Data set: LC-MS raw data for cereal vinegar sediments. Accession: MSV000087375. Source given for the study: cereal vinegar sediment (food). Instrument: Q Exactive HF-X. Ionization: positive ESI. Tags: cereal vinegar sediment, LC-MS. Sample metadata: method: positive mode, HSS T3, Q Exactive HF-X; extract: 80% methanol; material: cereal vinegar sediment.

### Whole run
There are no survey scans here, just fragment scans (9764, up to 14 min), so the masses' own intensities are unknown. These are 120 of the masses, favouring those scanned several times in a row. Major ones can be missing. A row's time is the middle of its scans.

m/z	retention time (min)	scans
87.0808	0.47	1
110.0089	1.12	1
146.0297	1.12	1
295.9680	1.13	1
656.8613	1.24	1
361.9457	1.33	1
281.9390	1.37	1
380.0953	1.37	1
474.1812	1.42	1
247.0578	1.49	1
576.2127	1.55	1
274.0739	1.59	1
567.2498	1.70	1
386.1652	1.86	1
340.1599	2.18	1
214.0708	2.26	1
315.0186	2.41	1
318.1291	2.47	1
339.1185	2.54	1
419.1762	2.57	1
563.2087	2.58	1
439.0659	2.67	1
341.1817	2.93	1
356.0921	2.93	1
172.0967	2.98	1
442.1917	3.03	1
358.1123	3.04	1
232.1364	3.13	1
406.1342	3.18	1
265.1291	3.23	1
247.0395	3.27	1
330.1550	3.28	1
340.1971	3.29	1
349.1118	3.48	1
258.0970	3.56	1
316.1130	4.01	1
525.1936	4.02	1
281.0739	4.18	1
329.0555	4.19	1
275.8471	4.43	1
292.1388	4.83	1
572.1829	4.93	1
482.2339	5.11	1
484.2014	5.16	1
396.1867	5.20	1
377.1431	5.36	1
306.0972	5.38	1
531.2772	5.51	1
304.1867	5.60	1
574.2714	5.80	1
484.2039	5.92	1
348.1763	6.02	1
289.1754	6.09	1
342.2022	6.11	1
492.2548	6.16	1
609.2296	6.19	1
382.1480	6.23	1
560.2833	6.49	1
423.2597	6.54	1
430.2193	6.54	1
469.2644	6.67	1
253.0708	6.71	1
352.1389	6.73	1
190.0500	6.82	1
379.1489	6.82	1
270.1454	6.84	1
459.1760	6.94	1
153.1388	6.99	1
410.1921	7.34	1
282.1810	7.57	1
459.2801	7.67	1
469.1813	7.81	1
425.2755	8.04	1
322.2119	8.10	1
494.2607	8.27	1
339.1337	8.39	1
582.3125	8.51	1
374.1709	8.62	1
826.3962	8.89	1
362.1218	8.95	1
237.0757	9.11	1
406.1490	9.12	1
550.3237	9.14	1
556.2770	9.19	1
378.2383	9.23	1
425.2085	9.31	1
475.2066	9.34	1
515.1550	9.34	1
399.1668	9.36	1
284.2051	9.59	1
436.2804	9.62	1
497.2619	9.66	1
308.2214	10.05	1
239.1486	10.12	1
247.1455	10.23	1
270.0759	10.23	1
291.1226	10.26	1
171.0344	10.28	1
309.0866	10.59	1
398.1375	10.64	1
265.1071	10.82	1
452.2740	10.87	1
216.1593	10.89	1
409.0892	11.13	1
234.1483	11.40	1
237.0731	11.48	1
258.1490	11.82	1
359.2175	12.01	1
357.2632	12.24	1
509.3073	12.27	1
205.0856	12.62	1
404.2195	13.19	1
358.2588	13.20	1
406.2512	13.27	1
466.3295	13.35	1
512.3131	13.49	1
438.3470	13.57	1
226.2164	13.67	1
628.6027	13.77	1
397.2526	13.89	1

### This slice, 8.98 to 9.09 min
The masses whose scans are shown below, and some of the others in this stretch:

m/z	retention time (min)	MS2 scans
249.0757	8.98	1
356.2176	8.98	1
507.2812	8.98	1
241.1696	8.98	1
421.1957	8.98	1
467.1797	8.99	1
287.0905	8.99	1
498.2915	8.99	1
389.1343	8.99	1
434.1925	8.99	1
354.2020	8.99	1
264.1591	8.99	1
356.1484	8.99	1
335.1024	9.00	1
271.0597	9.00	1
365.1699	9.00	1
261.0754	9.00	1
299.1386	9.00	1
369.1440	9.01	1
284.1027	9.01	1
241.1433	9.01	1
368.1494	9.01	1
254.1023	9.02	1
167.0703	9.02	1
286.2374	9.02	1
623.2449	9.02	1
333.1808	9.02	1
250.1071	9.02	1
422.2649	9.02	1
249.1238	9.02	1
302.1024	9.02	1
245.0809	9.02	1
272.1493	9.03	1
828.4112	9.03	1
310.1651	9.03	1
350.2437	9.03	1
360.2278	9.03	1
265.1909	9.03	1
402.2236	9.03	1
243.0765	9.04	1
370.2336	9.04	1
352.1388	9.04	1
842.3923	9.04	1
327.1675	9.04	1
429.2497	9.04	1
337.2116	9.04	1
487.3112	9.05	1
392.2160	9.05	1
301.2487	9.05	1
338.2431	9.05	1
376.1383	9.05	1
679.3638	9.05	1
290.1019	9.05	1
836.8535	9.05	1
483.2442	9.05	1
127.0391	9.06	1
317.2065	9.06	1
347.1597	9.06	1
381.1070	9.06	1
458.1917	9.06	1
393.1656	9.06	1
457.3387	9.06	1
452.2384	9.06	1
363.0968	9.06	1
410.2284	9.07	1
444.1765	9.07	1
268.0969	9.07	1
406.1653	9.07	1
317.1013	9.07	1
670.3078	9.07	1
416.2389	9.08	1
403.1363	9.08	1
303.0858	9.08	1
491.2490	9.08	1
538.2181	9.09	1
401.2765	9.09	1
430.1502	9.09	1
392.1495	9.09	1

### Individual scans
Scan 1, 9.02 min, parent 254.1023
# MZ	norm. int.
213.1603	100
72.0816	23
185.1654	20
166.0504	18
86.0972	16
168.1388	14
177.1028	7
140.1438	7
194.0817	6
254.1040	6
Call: Tentative composition C12H16NO5+. This scan alone may not settle the call. Much of the strong signal is not assigned to this ion.

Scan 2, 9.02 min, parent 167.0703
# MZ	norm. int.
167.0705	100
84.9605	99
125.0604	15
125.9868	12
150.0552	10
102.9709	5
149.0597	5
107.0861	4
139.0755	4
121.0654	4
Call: C9H11O3+; most likely C9H10O3 as [M+H]+. No structure assigned. Much of the strong signal is not assigned to this ion.

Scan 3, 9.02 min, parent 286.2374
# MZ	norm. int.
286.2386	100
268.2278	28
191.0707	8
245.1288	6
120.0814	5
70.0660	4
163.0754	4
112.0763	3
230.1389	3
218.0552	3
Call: Tentative composition C16H32NO3+. This spectrum alone may not be enough to confirm it.
Fragment ions: 70.0660 C4H8N+; 112.0763 C6H10NO+; 120.0814 C8H10N+; 268.2278 C16H30NO2+ (loss of H2O); 286.2386 precursor
Candidates for C16H31NO3 [M+H]+, with the chance of each: 0.22 Leu-C10:0, CCCCCCCCCC(=O)NC(CC(C)C)C(=O)O; 0.78 not listed

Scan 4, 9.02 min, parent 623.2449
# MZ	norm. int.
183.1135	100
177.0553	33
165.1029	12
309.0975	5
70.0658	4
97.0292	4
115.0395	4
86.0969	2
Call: Formula candidates: C29H39N2O13+ 0.15. Small ions: 165.1029 C9H13N2O+.

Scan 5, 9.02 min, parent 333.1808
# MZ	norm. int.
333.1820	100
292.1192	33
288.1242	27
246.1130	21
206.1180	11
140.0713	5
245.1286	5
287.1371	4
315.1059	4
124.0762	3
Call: Mass differences fit C2H7N to 288.1242. Small ions: 140.0713 C7H10NO2+, 124.0762 C7H10NO+.

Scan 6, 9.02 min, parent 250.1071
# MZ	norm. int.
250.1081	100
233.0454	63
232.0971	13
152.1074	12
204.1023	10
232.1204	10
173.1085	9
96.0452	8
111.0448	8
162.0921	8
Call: Tentative composition C13H16NO4+.
Fragment ions: 96.0452 C5H6NO+; 111.0448 C6H7O2+; 152.1074 C9H14NO+ (loss of C4H2O3); 162.0921 C10H12NO+ (loss of C3H4O3); 204.1023 C12H14NO2+ (loss of CH2O2); 232.0971 C13H14NO3+ (loss of H2O); 250.1081 precursor

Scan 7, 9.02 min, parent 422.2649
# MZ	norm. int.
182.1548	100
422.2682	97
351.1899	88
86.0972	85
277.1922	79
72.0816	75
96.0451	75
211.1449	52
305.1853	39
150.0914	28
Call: Small ions: 96.0451 C5H6NO+, 86.0972 C5H12N+, 72.0816 C4H10N+. Possible markers: 86.0972 (leucine or isoleucine immonium).

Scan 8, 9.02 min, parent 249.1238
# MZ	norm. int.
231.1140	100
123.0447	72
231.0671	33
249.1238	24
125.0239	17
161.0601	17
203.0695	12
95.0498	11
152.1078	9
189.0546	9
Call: Tentative composition C13H17N2O3+.
Fragment ions: 95.0498 C6H7O+; 123.0447 C7H7O2+; 125.0239 C6H5O3+; 152.1078 C9H14NO+ (loss of C4H3NO2); 161.0601 C10H9O2+ (loss of C3H8N2O); 189.0546 C11H9O3+ (loss of C2H8N2); 231.1140 C13H15N2O2+ (loss of H2O); 249.1238 precursor

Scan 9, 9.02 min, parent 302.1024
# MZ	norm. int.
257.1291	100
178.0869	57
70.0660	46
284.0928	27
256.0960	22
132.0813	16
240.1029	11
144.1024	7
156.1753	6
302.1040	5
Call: C16H16NO5+; most likely C16H15NO5 as [M+H]+. No structure assigned.
Fragment ions: 70.0660 C4H8N+; 132.0813 C9H10N+; 178.0869 C10H12NO2+; 240.1029 C15H14NO2+ (loss of CH2O3); 284.0928 C16H14NO4+ (loss of H2O); 302.1040 precursor

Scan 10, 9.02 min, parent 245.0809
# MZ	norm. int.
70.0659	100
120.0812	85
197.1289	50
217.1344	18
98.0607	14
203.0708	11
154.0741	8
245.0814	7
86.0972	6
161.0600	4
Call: Mass differences fit C2H2O to 203.0708. Small ions: 98.0607 C5H8NO+, 86.0972 C5H12N+, 70.0659 C4H8N+. Possible markers: 70.0659 (proline immonium).

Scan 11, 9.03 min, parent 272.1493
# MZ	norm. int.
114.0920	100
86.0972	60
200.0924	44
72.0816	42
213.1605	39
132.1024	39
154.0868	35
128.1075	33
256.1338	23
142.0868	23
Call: Tentative composition C13H22NO5+.
Fragment ions: 72.0816 C4H10N+; 86.0972 C5H12N+; 114.0920 C6H12NO+; 128.1075 C7H14NO+; 132.1024 C6H14NO2+; 142.0868 C7H12NO2+; 154.0868 C8H12NO2+; 200.0924 C9H14NO4+ (loss of C4H8O)

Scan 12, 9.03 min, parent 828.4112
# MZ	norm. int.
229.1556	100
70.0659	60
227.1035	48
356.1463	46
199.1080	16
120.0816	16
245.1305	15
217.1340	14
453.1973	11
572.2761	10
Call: Small ions: 120.0816 C8H10N+, 70.0659 C4H8N+. Possible markers: 120.0816 (phenylalanine immonium), 70.0659 (proline immonium).

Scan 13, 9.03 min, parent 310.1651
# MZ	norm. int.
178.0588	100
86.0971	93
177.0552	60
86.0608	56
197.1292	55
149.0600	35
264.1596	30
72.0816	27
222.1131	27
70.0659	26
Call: Tentative composition C16H24NO5+.
Fragment ions: 70.0659 C4H8N+; 72.0816 C4H10N+; 86.0608 C4H8NO+; 86.0971 C5H12N+; 149.0600 C9H9O2+; 177.0552 C10H9O3+; 222.1131 C12H16NO3+ (loss of C4H8O2)

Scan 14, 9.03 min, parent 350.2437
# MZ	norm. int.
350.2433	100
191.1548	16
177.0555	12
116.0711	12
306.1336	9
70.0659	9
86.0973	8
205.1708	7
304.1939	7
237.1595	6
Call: Formula candidates: C19H32N3O3+ 0.45. Small ions: 116.0711 C5H10NO2+, 86.0973 C5H12N+, 70.0659 C4H8N+. Possible markers: 86.0973 (leucine or isoleucine immonium), 70.0659 (proline immonium).

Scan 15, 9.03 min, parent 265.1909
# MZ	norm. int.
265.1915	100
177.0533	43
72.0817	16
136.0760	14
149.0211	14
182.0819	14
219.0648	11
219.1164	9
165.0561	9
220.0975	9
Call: Tentative composition C15H25N2O2+.

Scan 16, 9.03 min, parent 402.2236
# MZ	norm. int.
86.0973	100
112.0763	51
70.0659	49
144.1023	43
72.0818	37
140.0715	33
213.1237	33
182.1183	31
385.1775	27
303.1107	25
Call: Formula candidates: C18H32N3O7+ 0.24. Small ions: 144.1023 C7H14NO2+, 140.0715 C7H10NO2+, 112.0763 C6H10NO+, 86.0973 C5H12N+, 70.0659 C4H8N+. Possible markers: 86.0973 (leucine or isoleucine immonium), 70.0659 (proline immonium).

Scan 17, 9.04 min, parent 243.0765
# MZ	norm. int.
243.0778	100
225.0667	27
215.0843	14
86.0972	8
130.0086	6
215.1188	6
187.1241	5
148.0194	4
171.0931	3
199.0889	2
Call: C13H11N2O3+; most likely C13H10N2O3 as [M+H]+. No structure assigned.

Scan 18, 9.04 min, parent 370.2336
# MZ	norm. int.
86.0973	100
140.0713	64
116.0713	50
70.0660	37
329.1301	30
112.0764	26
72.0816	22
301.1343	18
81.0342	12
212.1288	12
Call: Tentative composition C18H32N3O5+.
Fragment ions: 70.0660 C4H8N+; 72.0816 C4H10N+; 81.0342 C5H5O+; 86.0973 C5H12N+; 112.0764 C6H10NO+; 116.0713 C5H10NO2+; 140.0713 C7H10NO2+; 212.1288 C11H18NO3+

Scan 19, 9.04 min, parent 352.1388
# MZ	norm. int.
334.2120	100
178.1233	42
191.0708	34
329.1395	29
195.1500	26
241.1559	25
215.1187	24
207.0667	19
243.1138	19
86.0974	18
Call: Tentative composition C17H22NO7+.

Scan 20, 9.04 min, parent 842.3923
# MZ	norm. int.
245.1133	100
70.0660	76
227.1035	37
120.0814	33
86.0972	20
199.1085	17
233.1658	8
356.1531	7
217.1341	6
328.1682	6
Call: Small ions: 120.0814 C8H10N+, 86.0972 C5H12N+, 70.0660 C4H8N+. Possible markers: 120.0814 (phenylalanine immonium), 86.0972 (leucine or isoleucine immonium), 70.0660 (proline immonium).

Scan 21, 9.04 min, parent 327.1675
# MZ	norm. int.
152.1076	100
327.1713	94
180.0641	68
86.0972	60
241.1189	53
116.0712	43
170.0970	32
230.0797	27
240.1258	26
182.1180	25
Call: Small ions: 170.0970 C12H12N+, 152.1076 C9H14NO+, 116.0712 C5H10NO2+, 86.0972 C5H12N+. Possible markers: 86.0972 (leucine or isoleucine immonium).

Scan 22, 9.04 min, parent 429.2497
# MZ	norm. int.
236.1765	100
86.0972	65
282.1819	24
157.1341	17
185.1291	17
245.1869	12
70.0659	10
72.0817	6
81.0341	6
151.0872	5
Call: Formula candidates: C23H33N4O4+ 0.36. Small ions: 157.1341 C8H17N2O+, 151.0872 C8H11N2O+, 86.0972 C5H12N+, 81.0341 C5H5O+, 72.0817 C4H10N+, 70.0659 C4H8N+. Possible markers: 86.0972 (leucine or isoleucine immonium).

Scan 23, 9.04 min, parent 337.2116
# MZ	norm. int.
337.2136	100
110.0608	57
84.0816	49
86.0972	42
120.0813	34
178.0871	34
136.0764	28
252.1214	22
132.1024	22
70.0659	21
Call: Tentative composition C18H29N2O4+. This scan alone may not settle the call.
Fragment ions: 70.0659 C4H8N+; 84.0816 C5H10N+; 86.0972 C5H12N+; 110.0608 C6H8NO+; 120.0813 C8H10N+; 132.1024 C6H14NO2+; 136.0764 C8H10NO+; 178.0871 C10H12NO2+; 337.2136 precursor

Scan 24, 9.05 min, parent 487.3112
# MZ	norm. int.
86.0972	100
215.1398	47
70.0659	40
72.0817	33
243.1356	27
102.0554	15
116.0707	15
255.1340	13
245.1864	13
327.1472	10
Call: Small ions: 116.0707 C5H10NO2+, 102.0554 C4H8NO2+, 86.0972 C5H12N+, 70.0659 C4H8N+. Possible markers: 86.0972 (leucine or isoleucine immonium), 70.0659 (proline immonium).

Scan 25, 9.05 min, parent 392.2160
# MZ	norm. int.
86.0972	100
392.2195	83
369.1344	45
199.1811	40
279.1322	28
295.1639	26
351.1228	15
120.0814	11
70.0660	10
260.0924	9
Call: Small ions: 120.0814 C8H10N+, 86.0972 C5H12N+, 70.0660 C4H8N+. Possible markers: 86.0972 (leucine or isoleucine immonium).

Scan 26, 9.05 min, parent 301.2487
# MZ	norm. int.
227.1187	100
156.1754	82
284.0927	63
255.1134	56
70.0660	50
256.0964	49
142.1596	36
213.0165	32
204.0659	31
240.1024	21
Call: Small ions: 156.1754 C10H22N+, 142.1596 C9H20N+, 70.0660 C4H8N+. Possible markers: 70.0660 (proline immonium).

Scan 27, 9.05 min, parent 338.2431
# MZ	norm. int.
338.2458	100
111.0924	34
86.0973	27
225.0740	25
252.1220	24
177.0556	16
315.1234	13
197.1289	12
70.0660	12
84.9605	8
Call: Small ions: 111.0924 C6H11N2+, 86.0973 C5H12N+, 70.0660 C4H8N+. Possible markers: 86.0973 (leucine or isoleucine immonium), 70.0660 (proline immonium).

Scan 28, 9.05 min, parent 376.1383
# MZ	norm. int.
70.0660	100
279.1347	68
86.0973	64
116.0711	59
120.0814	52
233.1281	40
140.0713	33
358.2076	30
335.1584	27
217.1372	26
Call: Small ions: 140.0713 C7H10NO2+, 120.0814 C8H10N+, 116.0711 C5H10NO2+, 86.0973 C5H12N+, 70.0660 C4H8N+. Possible markers: 120.0814 (phenylalanine immonium), 86.0973 (leucine or isoleucine immonium), 70.0660 (proline immonium).

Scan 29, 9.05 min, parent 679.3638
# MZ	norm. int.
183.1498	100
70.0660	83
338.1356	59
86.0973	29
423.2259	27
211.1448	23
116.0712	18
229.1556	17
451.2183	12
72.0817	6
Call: Small ions: 116.0712 C5H10NO2+, 86.0973 C5H12N+, 72.0817 C4H10N+, 70.0660 C4H8N+. Possible markers: 86.0973 (leucine or isoleucine immonium), 70.0660 (proline immonium).

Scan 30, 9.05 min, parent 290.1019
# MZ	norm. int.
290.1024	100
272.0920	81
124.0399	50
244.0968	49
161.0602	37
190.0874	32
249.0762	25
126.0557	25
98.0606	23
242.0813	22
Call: The ion is C15H16NO5+.
Fragment ions: 98.0606 C5H8NO+; 124.0399 C6H6NO2+; 126.0557 C6H8NO2+; 161.0602 C10H9O2+; 190.0874 C11H12NO2+; 249.0762 C13H13O5+ (loss of C2H3N); 272.0920 C15H14NO4+ (loss of H2O); 290.1024 precursor

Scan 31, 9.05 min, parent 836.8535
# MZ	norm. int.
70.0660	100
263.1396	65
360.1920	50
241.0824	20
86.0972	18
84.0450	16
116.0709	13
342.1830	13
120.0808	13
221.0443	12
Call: Small ions: 120.0808 C8H10N+, 116.0709 C5H10NO2+, 86.0972 C5H12N+, 84.0450 C4H6NO+, 70.0660 C4H8N+. Possible markers: 86.0972 (leucine or isoleucine immonium), 84.0450 (glutamate or glutamine fragment), 70.0660 (proline immonium).

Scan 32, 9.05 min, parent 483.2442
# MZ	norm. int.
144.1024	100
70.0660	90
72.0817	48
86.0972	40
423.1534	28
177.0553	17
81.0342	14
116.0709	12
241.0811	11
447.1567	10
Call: Small ions: 144.1024 C7H14NO2+, 116.0709 C5H10NO2+, 86.0972 C5H12N+, 81.0342 C5H5O+, 70.0660 C4H8N+. Possible markers: 86.0972 (leucine or isoleucine immonium), 70.0660 (proline immonium).

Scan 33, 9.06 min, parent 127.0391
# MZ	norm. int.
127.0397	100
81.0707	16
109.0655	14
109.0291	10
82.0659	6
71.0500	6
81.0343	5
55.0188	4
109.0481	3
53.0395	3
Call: The ion is C6H7O3+.

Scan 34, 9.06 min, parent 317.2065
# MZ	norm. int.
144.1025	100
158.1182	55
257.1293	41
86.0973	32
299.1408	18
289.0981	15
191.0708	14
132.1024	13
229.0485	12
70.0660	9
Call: Small ions: 158.1182 C8H16NO2+, 144.1025 C7H14NO2+, 132.1024 C6H14NO2+, 86.0973 C5H12N+, 70.0660 C4H8N+. Possible markers: 86.0973 (leucine or isoleucine immonium).

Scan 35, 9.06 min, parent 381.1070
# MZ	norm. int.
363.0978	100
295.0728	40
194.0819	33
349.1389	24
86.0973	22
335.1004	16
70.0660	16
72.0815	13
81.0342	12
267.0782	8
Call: Formula candidates: C12H21N4O8S+ 0.21. Mass differences fit H2O to 363.0978. Small ions: 86.0973 C5H12N+, 81.0342 C5H5O+, 72.0815 C4H10N+, 70.0660 C4H8N+. Possible markers: 86.0973 (leucine or isoleucine immonium), 70.0660 (proline immonium).

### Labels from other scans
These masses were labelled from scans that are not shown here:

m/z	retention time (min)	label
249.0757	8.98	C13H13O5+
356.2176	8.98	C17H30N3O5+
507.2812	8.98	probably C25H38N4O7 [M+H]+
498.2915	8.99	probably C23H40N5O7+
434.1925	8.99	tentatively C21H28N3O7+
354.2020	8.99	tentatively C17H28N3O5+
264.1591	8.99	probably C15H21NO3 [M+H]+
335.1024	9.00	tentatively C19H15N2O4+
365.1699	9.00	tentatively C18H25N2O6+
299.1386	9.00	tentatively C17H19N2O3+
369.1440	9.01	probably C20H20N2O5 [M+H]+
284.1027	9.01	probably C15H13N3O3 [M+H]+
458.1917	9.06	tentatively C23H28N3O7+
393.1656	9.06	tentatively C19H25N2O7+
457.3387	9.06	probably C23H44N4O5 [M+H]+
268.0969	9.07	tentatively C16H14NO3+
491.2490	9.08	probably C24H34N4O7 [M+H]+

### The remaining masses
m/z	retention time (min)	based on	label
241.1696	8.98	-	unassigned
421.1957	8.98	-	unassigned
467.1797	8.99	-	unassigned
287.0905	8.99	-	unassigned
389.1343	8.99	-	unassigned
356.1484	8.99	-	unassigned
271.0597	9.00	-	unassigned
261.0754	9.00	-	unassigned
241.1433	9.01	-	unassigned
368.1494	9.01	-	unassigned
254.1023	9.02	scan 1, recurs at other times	tentatively C12H16NO5+ (the spectrum may be mixed) (perhaps background, or a peak's tail)
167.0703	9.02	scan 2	probably C9H10O3 [M+H]+ (the spectrum may be mixed)
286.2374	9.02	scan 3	tentatively C16H32NO3+
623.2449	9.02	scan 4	unassigned
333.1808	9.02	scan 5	unassigned
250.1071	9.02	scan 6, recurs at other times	tentatively C13H16NO4+ (perhaps background, or a peak's tail)
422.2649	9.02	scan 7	unassigned
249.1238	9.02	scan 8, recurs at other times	tentatively C13H17N2O3+ (perhaps background, or a peak's tail)
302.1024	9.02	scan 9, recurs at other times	probably C16H15NO5 [M+H]+ (perhaps background, or a peak's tail)
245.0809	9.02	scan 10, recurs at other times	unassigned (perhaps background, or a peak's tail)
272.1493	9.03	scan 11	tentatively C13H22NO5+
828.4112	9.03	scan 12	unassigned
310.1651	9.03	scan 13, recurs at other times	tentatively C16H24NO5+ (perhaps background, or a peak's tail)
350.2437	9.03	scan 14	unassigned
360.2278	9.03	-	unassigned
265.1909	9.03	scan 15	tentatively C15H25N2O2+
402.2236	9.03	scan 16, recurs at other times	unassigned (perhaps background, or a peak's tail)
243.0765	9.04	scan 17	probably C13H10N2O3 [M+H]+
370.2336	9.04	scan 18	tentatively C18H32N3O5+
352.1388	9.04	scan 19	tentatively C17H22NO7+
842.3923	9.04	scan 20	unassigned
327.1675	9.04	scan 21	unassigned
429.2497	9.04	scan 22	unassigned
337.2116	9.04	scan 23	tentatively C18H29N2O4+
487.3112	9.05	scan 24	unassigned
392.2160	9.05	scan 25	unassigned
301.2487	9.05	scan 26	unassigned
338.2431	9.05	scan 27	unassigned
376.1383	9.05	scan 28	unassigned
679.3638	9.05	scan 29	unassigned
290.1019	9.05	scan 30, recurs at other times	C15H16NO5+ (perhaps background, or a peak's tail)
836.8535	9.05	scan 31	unassigned
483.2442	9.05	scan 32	unassigned
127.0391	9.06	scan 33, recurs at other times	probably C6H7O3+ (perhaps background, or a peak's tail)
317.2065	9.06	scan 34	unassigned
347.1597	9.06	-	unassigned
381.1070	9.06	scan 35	unassigned
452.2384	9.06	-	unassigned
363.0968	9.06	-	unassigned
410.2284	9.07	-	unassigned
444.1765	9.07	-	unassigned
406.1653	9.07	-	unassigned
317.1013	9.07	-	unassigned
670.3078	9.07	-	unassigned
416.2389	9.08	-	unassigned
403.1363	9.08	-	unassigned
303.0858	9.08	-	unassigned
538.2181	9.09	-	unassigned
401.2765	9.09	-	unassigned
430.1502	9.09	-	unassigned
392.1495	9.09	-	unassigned